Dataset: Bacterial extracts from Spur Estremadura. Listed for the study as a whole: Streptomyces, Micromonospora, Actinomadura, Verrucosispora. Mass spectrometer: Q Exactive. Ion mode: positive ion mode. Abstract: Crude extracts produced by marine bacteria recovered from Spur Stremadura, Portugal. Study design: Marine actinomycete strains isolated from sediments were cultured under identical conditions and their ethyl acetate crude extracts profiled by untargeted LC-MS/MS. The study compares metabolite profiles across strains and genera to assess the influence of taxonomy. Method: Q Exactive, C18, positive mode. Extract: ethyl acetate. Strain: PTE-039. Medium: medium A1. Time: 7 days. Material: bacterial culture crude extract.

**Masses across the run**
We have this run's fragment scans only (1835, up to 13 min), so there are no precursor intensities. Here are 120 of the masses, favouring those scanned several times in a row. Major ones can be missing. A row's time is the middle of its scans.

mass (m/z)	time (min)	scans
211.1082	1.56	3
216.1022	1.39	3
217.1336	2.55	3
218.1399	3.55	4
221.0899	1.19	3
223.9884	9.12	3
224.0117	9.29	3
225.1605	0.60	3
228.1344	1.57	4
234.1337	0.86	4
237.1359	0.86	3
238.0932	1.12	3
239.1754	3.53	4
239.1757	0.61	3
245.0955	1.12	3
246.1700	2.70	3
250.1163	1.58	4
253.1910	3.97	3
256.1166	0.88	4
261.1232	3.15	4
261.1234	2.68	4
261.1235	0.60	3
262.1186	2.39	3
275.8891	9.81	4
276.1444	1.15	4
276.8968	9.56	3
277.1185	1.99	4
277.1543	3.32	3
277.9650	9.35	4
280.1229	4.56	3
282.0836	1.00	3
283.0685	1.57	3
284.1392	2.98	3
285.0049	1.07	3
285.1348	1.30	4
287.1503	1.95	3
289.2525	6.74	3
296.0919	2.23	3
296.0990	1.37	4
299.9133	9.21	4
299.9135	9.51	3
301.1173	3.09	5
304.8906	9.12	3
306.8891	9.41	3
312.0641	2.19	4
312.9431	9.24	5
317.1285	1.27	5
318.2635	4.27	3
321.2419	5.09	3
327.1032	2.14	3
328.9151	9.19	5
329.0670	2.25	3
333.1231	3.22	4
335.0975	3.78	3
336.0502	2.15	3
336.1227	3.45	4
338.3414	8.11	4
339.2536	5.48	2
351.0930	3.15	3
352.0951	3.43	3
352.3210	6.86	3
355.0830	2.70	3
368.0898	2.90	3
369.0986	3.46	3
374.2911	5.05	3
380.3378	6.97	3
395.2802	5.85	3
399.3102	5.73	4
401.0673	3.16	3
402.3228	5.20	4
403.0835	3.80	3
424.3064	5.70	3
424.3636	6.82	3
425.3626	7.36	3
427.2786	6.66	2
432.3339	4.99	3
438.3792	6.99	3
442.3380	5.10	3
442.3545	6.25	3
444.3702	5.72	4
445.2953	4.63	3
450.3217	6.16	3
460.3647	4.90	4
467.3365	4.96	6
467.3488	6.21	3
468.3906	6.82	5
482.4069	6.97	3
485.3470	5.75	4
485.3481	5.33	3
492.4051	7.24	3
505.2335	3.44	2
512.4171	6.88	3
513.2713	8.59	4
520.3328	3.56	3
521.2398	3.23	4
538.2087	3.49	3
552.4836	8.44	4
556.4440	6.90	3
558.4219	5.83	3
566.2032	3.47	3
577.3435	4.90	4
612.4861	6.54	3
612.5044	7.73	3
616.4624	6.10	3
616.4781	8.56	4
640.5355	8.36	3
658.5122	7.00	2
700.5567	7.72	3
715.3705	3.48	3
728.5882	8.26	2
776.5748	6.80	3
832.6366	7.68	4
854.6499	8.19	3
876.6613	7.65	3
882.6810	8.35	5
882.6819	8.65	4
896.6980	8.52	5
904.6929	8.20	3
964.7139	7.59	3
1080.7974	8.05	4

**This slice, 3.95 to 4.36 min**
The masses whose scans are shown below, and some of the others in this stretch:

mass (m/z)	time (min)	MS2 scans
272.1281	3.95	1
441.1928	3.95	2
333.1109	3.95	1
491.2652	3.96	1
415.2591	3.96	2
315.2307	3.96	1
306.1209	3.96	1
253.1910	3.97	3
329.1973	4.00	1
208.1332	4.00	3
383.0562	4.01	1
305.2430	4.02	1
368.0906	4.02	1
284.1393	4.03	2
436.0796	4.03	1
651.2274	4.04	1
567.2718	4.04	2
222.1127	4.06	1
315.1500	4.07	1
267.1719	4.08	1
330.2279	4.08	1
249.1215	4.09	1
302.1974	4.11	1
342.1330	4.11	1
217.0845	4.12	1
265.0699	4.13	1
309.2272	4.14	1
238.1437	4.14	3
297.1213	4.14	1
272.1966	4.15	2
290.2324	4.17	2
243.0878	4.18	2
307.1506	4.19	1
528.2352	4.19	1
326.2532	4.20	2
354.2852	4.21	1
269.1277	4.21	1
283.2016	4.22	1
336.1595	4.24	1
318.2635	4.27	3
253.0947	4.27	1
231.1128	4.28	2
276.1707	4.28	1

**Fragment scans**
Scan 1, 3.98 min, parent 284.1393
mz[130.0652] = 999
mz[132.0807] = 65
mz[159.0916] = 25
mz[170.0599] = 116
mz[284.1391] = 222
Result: [M+H]+, C16H17N3O2, O=C1NC(Cc2c[nH]c3ccccc23)C(=O)N2CCCC12, cyclo(L-Trp-L-Pro) [level 2].
Peak formulas, by exact mass:
- 130.0652: C9H8N+ indolylmethyl (quinolinium)
- 132.0807: C9H10N+ (*Cc1c[nH]c2ccccc12)
- 159.0916: C10H11N2+ tryptophan immonium
- 170.0599: C11H8NO+
- 284.1391: C16H18N3O2+ precursor

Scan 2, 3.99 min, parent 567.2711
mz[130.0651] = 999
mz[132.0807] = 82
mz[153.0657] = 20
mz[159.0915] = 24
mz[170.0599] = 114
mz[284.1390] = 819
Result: Appears at about the same time as scan 1, and the two masses fit one molecule, C16H17N3O2, as [M+H]+ there and [2M+H]+ here. So this ion is probably C32H35N6O4+.
Peak formulas, by exact mass:
- 130.0651: C9H8N+
- 132.0807: C9H10N+
- 170.0599: C11H8NO+
- 284.1390: C16H18N3O2+

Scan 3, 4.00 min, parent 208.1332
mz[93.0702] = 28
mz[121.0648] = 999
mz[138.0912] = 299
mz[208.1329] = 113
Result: Ion formula C12H18NO2+; adduct and structure open. (p = 1.00).
Peak formulas, by exact mass:
- 121.0648: C8H9O+ (C4H9NO lost)
- 138.0912: C8H12NO+ (C4H6O lost)
- 208.1329: C12H18NO2+ precursor

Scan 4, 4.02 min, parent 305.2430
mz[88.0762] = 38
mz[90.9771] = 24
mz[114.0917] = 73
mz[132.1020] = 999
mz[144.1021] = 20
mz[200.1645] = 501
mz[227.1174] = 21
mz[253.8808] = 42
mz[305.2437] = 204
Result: Likely formula C15H32N2O4 ([M+H]+, ion C15H33N2O4+). (p = 0.95). Likely class: Carboxylic acids and derivatives.
Peak formulas, by exact mass:
- 114.0917: C6H12NO+
- 132.1020: C6H14NO2+
- 200.1645: C11H22NO2+
- 305.2437: C15H33N2O4+ precursor

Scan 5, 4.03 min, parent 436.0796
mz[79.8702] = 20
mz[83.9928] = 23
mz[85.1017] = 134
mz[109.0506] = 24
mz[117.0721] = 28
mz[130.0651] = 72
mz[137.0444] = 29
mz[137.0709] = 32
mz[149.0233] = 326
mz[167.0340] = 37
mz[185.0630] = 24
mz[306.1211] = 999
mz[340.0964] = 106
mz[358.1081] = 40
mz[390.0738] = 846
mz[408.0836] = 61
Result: Precursor loses CH2O2 to 390.0738. Small ions: 130.0651 C9H8N+, 85.1017 C6H13+. Tentative formulas, best first: C16H19N3NaO8S+, score 0.09.

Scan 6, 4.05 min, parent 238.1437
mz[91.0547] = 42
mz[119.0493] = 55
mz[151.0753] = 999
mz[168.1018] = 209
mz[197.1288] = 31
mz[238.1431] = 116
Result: Likely formula C13H19NO3 ([M+H]+, ion C13H20NO3+). (p = 0.97). Likely class: Phenols.
Candidates for C13H19NO3 [M+H]+, with the chance of each:
- CCCC(=O)NCCc1ccc(O)c(OC)c1 (in silico) (0.14)
- COc1cc(CCNC(=O)C(C)C)ccc1O (in silico) (0.05)
- none of these (0.81)
Peak formulas, by exact mass:
- 91.0547: C7H7+
- 119.0493: C8H7O+
- 151.0753: C9H11O2+ (C4H9NO lost)
- 168.1018: C9H14NO2+ (C4H6O lost)
- 238.1431: C13H20NO3+ precursor

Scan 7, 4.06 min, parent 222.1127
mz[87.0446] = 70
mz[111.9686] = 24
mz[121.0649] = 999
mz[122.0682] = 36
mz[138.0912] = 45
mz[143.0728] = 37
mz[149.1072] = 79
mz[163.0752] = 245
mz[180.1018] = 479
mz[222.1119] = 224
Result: Ion formula C12H16NO3+; adduct and structure open. (p = 1.00).
Peak formulas, by exact mass:
- 87.0446: C4H7O2+
- 121.0649: C8H9O+
- 138.0912: C8H12NO+ (C4H4O2 lost)
- 163.0752: C10H11O2+ (C2H5NO lost)
- 180.1018: C10H14NO2+ (C2H2O lost)
- 222.1119: C12H16NO3+ precursor

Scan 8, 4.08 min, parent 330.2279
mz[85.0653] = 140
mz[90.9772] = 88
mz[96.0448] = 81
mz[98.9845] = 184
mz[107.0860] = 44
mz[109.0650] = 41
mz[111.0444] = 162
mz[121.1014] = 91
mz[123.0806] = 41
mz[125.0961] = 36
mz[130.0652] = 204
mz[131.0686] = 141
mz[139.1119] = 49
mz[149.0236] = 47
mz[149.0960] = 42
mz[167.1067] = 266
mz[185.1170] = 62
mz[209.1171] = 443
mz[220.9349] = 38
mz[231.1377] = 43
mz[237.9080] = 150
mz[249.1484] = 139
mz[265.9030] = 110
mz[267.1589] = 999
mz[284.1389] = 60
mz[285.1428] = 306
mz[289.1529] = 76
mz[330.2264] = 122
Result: Best ion formula, uncertain: C17H32NO5+. (p = 0.85).
Peak formulas, by exact mass:
- 85.0653: C5H9O+
- 107.0860: C8H11+
- 109.0650: C7H9O+
- 111.0444: C6H7O2+
- 121.1014: C9H13+
- 123.0806: C8H11O+
- 139.1119: C9H15O+
- 149.0236: C8H5O3+
- 149.0960: C10H13O+
- 167.1067: C10H15O2+
- 185.1170: C10H17O3+
- 231.1377: C15H19O2+
- 249.1484: C15H21O3+
- 267.1589: C15H23O4+
- 330.2264: C17H32NO5+ precursor

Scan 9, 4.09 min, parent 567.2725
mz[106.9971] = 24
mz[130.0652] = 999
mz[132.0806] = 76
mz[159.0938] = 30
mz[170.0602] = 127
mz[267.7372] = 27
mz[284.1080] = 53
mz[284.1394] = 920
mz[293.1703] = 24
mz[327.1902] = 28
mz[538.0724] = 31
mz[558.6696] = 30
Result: Elutes with scan 1, and together they fit one molecule, C16H17N3O2, as [M+H]+ there and [2M+H]+ here. That would make the ion C32H35N6O4+.
Peak formulas, by exact mass:
- 130.0652: C9H8N+
- 132.0806: C9H10N+
- 170.0602: C11H8NO+
- 284.1080: C20H14NO+
- 284.1394: C16H18N3O2+

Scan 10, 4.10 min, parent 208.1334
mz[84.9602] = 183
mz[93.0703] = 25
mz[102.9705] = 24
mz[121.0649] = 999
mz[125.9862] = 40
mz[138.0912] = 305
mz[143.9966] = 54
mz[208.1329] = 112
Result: Ion formula C12H18NO2+; adduct and structure open. (p = 1.00). Likely class: Phenols.
Peak formulas, by exact mass:
- 121.0649: C8H9O+ (C4H9NO lost)
- 138.0912: C8H12NO+ (C4H6O lost)
- 208.1329: C12H18NO2+ precursor

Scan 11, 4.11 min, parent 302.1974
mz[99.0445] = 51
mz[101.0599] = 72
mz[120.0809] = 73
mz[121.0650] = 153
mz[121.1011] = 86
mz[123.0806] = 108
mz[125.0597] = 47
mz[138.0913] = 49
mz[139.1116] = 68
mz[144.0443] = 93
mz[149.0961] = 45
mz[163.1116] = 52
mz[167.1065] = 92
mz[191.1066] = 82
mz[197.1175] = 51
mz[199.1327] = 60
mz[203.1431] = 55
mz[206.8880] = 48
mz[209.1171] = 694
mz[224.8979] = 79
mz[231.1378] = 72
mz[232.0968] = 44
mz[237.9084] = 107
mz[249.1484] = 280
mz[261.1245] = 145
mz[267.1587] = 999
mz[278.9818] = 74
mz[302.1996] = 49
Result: Likely formula C15H24O5 ([M+NH4]+, ion C15H28NO5+). (p = 0.94).
Peak formulas, by exact mass:
- 99.0445: C5H7O2+
- 101.0599: C5H9O2+
- 121.0650: C8H9O+
- 121.1011: C9H13+
- 123.0806: C8H11O+
- 125.0597: C7H9O2+
- 139.1116: C9H15O+
- 149.0961: C10H13O+
- 163.1116: C11H15O+
- 167.1065: C10H15O2+
- 191.1066: C12H15O2+
- 197.1175: C11H17O3+
- 199.1327: C11H19O3+
- 203.1431: C14H19O+
- 209.1171: C12H17O3+
- 231.1378: C15H19O2+
- 249.1484: C15H21O3+ (2 H2O + NH3 lost)
- 267.1587: C15H23O4+ (H2O + NH3 lost)
- 302.1996: C15H28NO5+ precursor

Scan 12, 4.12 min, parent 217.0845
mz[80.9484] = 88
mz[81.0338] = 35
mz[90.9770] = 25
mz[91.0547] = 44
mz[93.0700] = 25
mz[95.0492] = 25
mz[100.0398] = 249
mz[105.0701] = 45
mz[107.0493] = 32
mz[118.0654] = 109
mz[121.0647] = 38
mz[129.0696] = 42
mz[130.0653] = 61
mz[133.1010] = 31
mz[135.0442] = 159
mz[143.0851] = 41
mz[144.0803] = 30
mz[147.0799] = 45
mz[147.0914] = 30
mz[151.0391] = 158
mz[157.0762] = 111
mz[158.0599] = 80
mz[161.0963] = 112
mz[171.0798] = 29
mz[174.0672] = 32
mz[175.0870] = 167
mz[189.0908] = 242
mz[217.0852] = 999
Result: Precursor loses CH2O2 to 171.0798, C2H2O3 to 143.0851. Small ions: 157.0762 C10H9N2+, 147.0914 C9H11N2+, 144.0803 C10H10N+, 143.0851 C11H11+, 133.1010 C10H13+, 129.0696 C10H9+, 121.0647 C8H9O+, 107.0493 C7H7O+, 105.0701 C8H9+, 95.0492 C6H7O+, 93.0700 C7H9+, 91.0547 C7H7+, 81.0338 C5H5O+.

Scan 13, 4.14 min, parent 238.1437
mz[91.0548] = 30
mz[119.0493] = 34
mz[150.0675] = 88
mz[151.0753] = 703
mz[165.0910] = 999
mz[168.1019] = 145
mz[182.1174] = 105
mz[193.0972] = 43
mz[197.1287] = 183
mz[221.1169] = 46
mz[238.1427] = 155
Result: Ion formula C13H20NO3+; adduct and structure open. (p = 1.00). Likely class: Phenols.
Peak formulas, by exact mass:
- 151.0753: C9H11O2+ (C4H9NO lost)
- 165.0910: C10H13O2+ (C3H7NO lost)
- 168.1019: C9H14NO2+ (C4H6O lost)
- 182.1174: C10H16NO2+ (C3H4O lost)
- 221.1169: C13H17O3+ (NH3 lost)
- 238.1427: C13H20NO3+ precursor

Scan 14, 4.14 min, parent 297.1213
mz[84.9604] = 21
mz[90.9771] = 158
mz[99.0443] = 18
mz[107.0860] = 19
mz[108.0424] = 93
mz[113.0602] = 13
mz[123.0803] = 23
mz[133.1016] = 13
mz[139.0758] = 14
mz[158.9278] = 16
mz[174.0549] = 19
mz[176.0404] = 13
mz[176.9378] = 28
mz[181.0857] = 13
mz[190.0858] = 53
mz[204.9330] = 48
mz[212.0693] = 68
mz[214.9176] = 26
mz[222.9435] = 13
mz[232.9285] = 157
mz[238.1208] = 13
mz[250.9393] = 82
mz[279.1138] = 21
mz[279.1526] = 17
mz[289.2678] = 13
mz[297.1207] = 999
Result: Ion formula C15H18N2NaO3+; adduct and structure open. This ion alone may not settle the call.

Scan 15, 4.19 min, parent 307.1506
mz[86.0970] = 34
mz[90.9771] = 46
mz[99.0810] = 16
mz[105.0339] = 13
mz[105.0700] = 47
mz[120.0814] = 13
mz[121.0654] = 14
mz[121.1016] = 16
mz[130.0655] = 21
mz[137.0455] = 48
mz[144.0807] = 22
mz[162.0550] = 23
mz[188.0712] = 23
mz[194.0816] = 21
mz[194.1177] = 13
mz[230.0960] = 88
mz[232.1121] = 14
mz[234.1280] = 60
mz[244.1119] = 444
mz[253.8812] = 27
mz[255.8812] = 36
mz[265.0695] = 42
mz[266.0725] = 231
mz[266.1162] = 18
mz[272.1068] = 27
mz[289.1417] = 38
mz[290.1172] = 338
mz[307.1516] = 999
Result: Small ions: 105.0700 C8H9+, 86.0970 C5H12N+.

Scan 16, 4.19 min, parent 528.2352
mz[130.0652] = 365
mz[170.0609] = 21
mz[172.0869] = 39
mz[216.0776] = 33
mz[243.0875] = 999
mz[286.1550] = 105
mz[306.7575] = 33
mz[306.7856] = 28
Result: Small ions: 130.0652 C9H8N+. Tentative formulas, best first: C28H38N3O3S2+, score 0.11.

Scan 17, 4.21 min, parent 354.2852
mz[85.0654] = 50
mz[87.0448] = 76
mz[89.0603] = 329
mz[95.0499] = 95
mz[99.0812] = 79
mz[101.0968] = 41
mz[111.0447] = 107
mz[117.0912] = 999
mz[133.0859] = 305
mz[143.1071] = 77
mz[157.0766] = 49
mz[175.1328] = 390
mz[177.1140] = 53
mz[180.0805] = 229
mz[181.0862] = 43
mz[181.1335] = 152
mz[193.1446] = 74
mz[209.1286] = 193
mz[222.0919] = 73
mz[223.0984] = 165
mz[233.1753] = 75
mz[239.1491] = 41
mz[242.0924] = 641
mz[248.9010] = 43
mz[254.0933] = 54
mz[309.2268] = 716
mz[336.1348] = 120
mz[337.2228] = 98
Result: Precursor loses C2H7N to 309.2268. Small ions: 143.1071 C8H15O2+, 133.0859 C6H13O3+, 117.0912 C6H13O2+, 111.0447 C6H7O2+, 95.0499 C6H7O+, 89.0603 C4H9O2+, 85.0654 C5H9O+.

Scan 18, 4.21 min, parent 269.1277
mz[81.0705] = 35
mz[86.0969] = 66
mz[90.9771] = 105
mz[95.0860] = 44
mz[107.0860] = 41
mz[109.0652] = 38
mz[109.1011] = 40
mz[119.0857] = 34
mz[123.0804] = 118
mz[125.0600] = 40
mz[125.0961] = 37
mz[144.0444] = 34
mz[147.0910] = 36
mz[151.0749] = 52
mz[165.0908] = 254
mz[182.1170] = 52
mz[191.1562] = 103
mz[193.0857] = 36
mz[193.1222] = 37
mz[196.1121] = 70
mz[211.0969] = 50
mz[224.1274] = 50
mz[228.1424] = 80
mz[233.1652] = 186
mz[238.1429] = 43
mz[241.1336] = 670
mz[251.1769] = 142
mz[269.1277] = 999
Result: Precursor loses CO to 241.1336. Tentative formulas, best first: C16H17N2O2+, score 0.53. If right, neutral C16H16N2O2, [M+H]+. If C16H17N2O2+: assigned ions: 241.1336 C15H17N2O+, 196.1121 C14H14N+, 165.0908 C10H13O2+, 151.0749 C9H11O2+, 147.0910 C9H11N2+, 144.0444 C9H6NO+, 125.0961 C8H13O+, 125.0600 C7H9O2+, 123.0804 C8H11O+, 119.0857 C9H11+, 109.1011 C8H13+, 109.0652 C7H9O+, 107.0860 C8H11+, 95.0860 C7H11+, 81.0705 C6H9+.

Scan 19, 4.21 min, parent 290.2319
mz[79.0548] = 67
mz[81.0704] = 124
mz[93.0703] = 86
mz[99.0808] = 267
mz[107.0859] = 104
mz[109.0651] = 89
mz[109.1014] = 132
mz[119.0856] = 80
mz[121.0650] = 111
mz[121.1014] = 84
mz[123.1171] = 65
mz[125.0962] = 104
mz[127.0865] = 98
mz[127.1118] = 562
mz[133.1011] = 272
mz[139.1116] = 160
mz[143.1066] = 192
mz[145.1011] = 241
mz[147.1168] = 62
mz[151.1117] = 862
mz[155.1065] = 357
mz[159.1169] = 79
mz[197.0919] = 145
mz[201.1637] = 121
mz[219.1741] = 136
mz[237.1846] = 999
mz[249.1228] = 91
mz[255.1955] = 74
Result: Likely formula C15H28O4 ([M+NH4]+, ion C15H32NO4+). (p = 0.91).
Peak formulas, by exact mass:
- 79.0548: C6H7+
- 81.0704: C6H9+
- 93.0703: C7H9+
- 99.0808: C6H11O+
- 107.0859: C8H11+
- 109.0651: C7H9O+
- 109.1014: C8H13+
- 119.0856: C9H11+
- 121.0650: C8H9O+
- 121.1014: C9H13+
- 123.1171: C9H15+
- 125.0962: C8H13O+
- 127.1118: C8H15O+
- 133.1011: C10H13+
- 139.1116: C9H15O+
- 143.1066: C8H15O2+
- 145.1011: C11H13+
- 147.1168: C11H15+
- 151.1117: C10H15O+
- 155.1065: C9H15O2+
- 159.1169: C12H15+
- 201.1637: C15H21+
- 219.1741: C15H23O+
- 237.1846: C15H25O2+ (2 H2O + NH3 lost)
- 255.1955: C15H27O3+ (H2O + NH3 lost)

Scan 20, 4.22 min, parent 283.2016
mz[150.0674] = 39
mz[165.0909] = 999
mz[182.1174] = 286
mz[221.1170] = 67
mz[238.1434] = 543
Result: Likely formula C15H23NO3 ([M+NH4]+, ion C15H27N2O3+). (p = 0.85). Likely class: Benzene and substituted derivatives.
Candidates for C15H23NO3 [M+NH4]+, with the chance of each:
- N-[2-(3,4-dimethoxyphenyl)ethyl]pentanamide, CCCCC(=O)NCCc1ccc(OC)c(OC)c1 (0.34)
- N-[2-(3,4-dimethoxyphenyl)ethyl]-3-methylbutanamide, COc1ccc(CCNC(=O)CC(C)C)cc1OC (0.06)
- none of these (0.60)
Peak formulas, by exact mass:
- 165.0909: C10H13O2+
- 182.1174: C10H16NO2+
- 238.1434: C13H20NO3+ (C2H7N lost)

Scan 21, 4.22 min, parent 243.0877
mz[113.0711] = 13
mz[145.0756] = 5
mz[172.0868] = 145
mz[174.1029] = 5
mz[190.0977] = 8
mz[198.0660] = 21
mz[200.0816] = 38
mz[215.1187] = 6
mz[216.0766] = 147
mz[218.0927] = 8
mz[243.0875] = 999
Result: lumichrome, C12H10N4O2, [M+H]+, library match (level 2). SMILES Cc1cc2nc3nc(O)nc(O)c3nc2cc1C. Belongs to Pteridines and derivatives.
Peak formulas, by exact mass:
- 172.0868: C10H10N3+ (C2HNO2 lost)
- 198.0660: C11H8N3O+ (CH3NO lost)
- 200.0816: C11H10N3O+ (HNCO lost)
- 216.0766: C11H10N3O2+ (HCN lost)
- 243.0875: C12H11N4O2+ precursor

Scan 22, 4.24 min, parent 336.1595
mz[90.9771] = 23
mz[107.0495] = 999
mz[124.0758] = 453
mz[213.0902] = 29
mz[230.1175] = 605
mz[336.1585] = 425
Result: Ion formula C21H22NO3+; adduct and structure open. (p = 1.00).
Peak formulas, by exact mass:
- 107.0495: C7H7O+
- 124.0758: C7H10NO+
- 230.1175: C14H16NO2+
- 336.1585: C21H22NO3+ precursor

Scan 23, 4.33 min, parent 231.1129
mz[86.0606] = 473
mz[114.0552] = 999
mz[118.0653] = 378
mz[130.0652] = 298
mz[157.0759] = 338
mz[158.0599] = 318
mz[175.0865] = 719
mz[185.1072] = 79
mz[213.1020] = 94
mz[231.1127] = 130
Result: Ion formula C13H15N2O2+; adduct and structure open. (p = 1.00). Likely class: Indoles and derivatives.
Peak formulas, by exact mass:
- 86.0606: C4H8NO+
- 114.0552: C5H8NO2+
- 118.0653: C8H8N+
- 130.0652: C9H8N+
- 157.0759: C10H9N2+ (C3H6O2 lost)
- 158.0599: C10H8NO+ (C3H7NO lost)
- 175.0865: C10H11N2O+ (C3H4O lost)
- 185.1072: C12H13N2+ (CH2O2 lost)
- 213.1020: C13H13N2O+ (H2O lost)
- 231.1127: C13H15N2O2+ precursor

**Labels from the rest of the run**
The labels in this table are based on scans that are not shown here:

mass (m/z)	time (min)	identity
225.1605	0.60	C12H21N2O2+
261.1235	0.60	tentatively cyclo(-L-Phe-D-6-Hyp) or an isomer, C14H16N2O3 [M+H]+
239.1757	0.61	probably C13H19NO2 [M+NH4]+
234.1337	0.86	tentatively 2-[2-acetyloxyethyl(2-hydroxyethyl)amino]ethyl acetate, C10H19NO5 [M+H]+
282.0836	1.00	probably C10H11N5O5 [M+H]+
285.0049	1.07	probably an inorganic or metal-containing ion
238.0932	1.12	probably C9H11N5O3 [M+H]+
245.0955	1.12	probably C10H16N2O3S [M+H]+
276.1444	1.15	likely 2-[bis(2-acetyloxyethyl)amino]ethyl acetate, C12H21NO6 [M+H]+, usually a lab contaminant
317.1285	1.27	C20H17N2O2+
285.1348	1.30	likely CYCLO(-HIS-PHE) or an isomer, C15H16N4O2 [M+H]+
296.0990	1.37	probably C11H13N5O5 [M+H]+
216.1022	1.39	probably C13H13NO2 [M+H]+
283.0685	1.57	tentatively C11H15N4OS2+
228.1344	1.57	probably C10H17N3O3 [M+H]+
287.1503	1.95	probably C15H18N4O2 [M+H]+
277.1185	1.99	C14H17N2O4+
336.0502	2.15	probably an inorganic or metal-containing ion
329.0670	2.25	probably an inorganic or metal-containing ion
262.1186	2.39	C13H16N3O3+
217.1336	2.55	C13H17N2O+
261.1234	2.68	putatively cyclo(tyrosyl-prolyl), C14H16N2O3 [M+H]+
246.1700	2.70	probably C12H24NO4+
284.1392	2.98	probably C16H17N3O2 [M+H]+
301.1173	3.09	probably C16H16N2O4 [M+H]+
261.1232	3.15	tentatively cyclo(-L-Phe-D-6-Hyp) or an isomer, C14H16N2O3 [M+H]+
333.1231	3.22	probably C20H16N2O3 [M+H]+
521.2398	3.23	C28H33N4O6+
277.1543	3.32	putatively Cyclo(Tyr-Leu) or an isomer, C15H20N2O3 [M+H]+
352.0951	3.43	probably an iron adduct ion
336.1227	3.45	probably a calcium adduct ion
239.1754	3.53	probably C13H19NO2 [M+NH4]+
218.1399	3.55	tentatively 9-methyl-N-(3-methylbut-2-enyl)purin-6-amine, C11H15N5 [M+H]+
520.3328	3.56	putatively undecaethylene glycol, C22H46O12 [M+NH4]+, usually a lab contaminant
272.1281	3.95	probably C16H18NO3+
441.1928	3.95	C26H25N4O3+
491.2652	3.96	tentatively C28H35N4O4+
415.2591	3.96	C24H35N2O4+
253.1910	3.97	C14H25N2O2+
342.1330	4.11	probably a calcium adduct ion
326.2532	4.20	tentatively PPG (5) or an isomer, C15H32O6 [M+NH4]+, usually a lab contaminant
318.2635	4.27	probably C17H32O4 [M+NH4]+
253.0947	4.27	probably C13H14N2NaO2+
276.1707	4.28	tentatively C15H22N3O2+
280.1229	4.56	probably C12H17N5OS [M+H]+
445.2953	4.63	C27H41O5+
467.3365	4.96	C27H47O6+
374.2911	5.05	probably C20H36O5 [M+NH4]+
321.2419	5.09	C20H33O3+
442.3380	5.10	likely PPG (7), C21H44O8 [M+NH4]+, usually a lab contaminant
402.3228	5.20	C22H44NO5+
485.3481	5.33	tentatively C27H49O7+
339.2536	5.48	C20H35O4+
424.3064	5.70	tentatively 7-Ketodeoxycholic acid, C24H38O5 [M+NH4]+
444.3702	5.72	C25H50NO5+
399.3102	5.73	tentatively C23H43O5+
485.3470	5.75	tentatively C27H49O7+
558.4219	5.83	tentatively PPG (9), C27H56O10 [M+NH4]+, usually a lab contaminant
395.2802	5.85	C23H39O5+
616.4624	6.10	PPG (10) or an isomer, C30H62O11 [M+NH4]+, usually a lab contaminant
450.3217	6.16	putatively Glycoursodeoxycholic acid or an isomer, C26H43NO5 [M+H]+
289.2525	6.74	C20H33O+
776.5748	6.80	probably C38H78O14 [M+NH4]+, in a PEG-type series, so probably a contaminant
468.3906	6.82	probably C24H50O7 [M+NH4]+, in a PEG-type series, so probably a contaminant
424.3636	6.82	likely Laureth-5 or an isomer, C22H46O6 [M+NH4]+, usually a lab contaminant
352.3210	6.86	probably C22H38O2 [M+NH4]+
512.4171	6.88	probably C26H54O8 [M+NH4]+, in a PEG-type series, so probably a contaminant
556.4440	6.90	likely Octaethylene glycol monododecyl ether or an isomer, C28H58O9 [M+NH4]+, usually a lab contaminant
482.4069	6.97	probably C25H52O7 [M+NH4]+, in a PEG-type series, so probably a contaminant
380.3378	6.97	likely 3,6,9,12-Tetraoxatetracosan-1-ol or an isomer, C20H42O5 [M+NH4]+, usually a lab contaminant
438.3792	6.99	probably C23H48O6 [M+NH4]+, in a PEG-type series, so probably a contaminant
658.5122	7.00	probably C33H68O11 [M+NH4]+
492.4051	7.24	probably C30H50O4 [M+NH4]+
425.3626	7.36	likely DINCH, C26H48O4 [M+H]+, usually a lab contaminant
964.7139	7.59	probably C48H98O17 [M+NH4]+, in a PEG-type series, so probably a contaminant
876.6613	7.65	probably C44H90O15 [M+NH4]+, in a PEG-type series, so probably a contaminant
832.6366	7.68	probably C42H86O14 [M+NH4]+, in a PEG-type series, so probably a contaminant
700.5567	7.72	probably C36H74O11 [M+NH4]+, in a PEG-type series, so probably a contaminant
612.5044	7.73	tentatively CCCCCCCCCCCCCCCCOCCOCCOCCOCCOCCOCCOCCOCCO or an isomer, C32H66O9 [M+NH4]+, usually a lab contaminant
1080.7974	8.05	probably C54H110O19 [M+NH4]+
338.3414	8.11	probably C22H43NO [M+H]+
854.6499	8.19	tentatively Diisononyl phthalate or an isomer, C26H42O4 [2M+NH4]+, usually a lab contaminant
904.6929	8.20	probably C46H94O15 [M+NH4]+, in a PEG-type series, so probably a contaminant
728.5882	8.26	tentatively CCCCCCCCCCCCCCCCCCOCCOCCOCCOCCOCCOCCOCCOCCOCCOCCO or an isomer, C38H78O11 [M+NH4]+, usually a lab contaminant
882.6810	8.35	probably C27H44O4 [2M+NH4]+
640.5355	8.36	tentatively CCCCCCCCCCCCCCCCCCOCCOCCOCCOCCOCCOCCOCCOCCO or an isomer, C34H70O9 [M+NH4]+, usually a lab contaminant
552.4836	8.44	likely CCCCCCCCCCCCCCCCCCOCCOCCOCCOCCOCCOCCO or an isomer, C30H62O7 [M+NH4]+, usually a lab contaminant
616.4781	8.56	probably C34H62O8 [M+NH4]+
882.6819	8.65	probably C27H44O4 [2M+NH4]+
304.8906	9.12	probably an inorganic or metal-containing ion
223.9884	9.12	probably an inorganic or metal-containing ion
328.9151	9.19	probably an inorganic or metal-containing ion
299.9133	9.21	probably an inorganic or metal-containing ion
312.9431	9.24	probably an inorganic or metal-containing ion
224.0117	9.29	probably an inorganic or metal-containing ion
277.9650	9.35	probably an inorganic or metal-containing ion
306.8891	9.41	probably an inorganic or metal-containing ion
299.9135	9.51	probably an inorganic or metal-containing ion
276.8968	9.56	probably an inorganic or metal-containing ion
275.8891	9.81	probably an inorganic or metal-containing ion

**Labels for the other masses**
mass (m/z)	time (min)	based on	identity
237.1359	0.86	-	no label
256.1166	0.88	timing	probably [M+Na]+ of the molecule that gives 234.1337 (C10H19NO5)
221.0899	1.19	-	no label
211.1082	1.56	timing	probably [M+H-NH3]+ of the molecule that gives 228.1344 (C10H17N3O3)
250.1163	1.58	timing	probably [M+Na]+ of the molecule that gives 228.1344 (C10H17N3O3)
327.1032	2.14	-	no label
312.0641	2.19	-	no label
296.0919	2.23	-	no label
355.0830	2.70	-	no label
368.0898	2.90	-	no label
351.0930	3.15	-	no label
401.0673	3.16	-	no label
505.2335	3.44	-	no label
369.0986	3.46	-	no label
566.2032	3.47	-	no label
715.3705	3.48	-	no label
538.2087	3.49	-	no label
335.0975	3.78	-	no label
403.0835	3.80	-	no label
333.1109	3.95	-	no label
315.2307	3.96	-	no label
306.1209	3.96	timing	probably [M+Na]+ of the molecule that gives 284.1393 (putatively cyclo(L-Trp-L-Pro))
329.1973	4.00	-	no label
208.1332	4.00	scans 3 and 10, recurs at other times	C12H18NO2+ (perhaps background, or a peak's tail)
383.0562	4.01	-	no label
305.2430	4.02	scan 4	probably C15H32N2O4 [M+H]+
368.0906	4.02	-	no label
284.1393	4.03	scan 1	putatively cyclo(L-Trp-L-Pro), C16H17N3O2 [M+H]+
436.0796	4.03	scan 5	no label
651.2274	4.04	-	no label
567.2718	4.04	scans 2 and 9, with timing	probably [2M+H]+ of the molecule that gives 284.1393 (putatively cyclo(L-Trp-L-Pro))
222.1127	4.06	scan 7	C12H16NO3+
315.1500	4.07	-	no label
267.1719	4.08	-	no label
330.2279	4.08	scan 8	tentatively C17H32NO5+
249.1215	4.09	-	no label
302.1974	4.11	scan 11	probably C15H24O5 [M+NH4]+
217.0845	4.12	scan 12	no label
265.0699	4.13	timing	probably [M+Na]+ of the molecule that gives 243.0878 (putatively lumichrome)
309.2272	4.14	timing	probably [M+H]+ of the molecule that gives 326.2532 (tentatively PPG (5) or an isomer), usually a lab contaminant
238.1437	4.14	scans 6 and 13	probably C13H19NO3 [M+H]+
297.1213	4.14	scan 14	probably C15H18N2NaO3+
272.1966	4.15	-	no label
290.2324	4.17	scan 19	probably C15H28O4 [M+NH4]+
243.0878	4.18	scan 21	putatively lumichrome, C12H10N4O2 [M+H]+
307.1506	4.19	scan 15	no label
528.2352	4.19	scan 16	no label
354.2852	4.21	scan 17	no label
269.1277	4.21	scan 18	no label
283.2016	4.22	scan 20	probably C15H23NO3 [M+NH4]+
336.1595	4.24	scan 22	C21H22NO3+
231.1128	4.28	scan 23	C13H15N2O2+
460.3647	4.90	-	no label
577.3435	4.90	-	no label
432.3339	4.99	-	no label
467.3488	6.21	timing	probably [M+NH4]+ of the molecule that gives 450.3217 (putatively Glycoursodeoxycholic acid or an isomer)
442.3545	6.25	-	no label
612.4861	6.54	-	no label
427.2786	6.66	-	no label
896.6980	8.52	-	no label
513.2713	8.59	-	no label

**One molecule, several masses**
- At 0.86 min, 2 masses probably come from one molecule, tentatively 2-[2-acetyloxyethyl(2-hydroxyethyl)amino]ethyl acetate (C10H19NO5): 234.1337 [M+H]+ and 256.1166 [M+Na]+.
- At 1.57 min, 3 masses probably come from one molecule, C10H17N3O3: 228.1344 [M+H]+, 250.1163 [M+Na]+ and 211.1082 [M+H-NH3]+.
- At 4.03 min, 3 masses probably come from one molecule, putatively cyclo(L-Trp-L-Pro) (C16H17N3O2): 284.1393 [M+H]+, 306.1209 [M+Na]+ and 567.2718 [2M+H]+.
- At 4.18 min, 2 masses probably come from one molecule, putatively lumichrome (C12H10N4O2): 243.0878 [M+H]+ and 265.0699 [M+Na]+.
- At 4.20 min, 2 masses probably come from one molecule, tentatively PPG (5) or an isomer (C15H32O6), usually a lab contaminant: 326.2532 [M+NH4]+ and 309.2272 [M+H]+.
- At 6.16 min, 2 masses probably come from one molecule, putatively Glycoursodeoxycholic acid or an isomer (C26H43NO5): 450.3217 [M+H]+ and 467.3488 [M+NH4]+.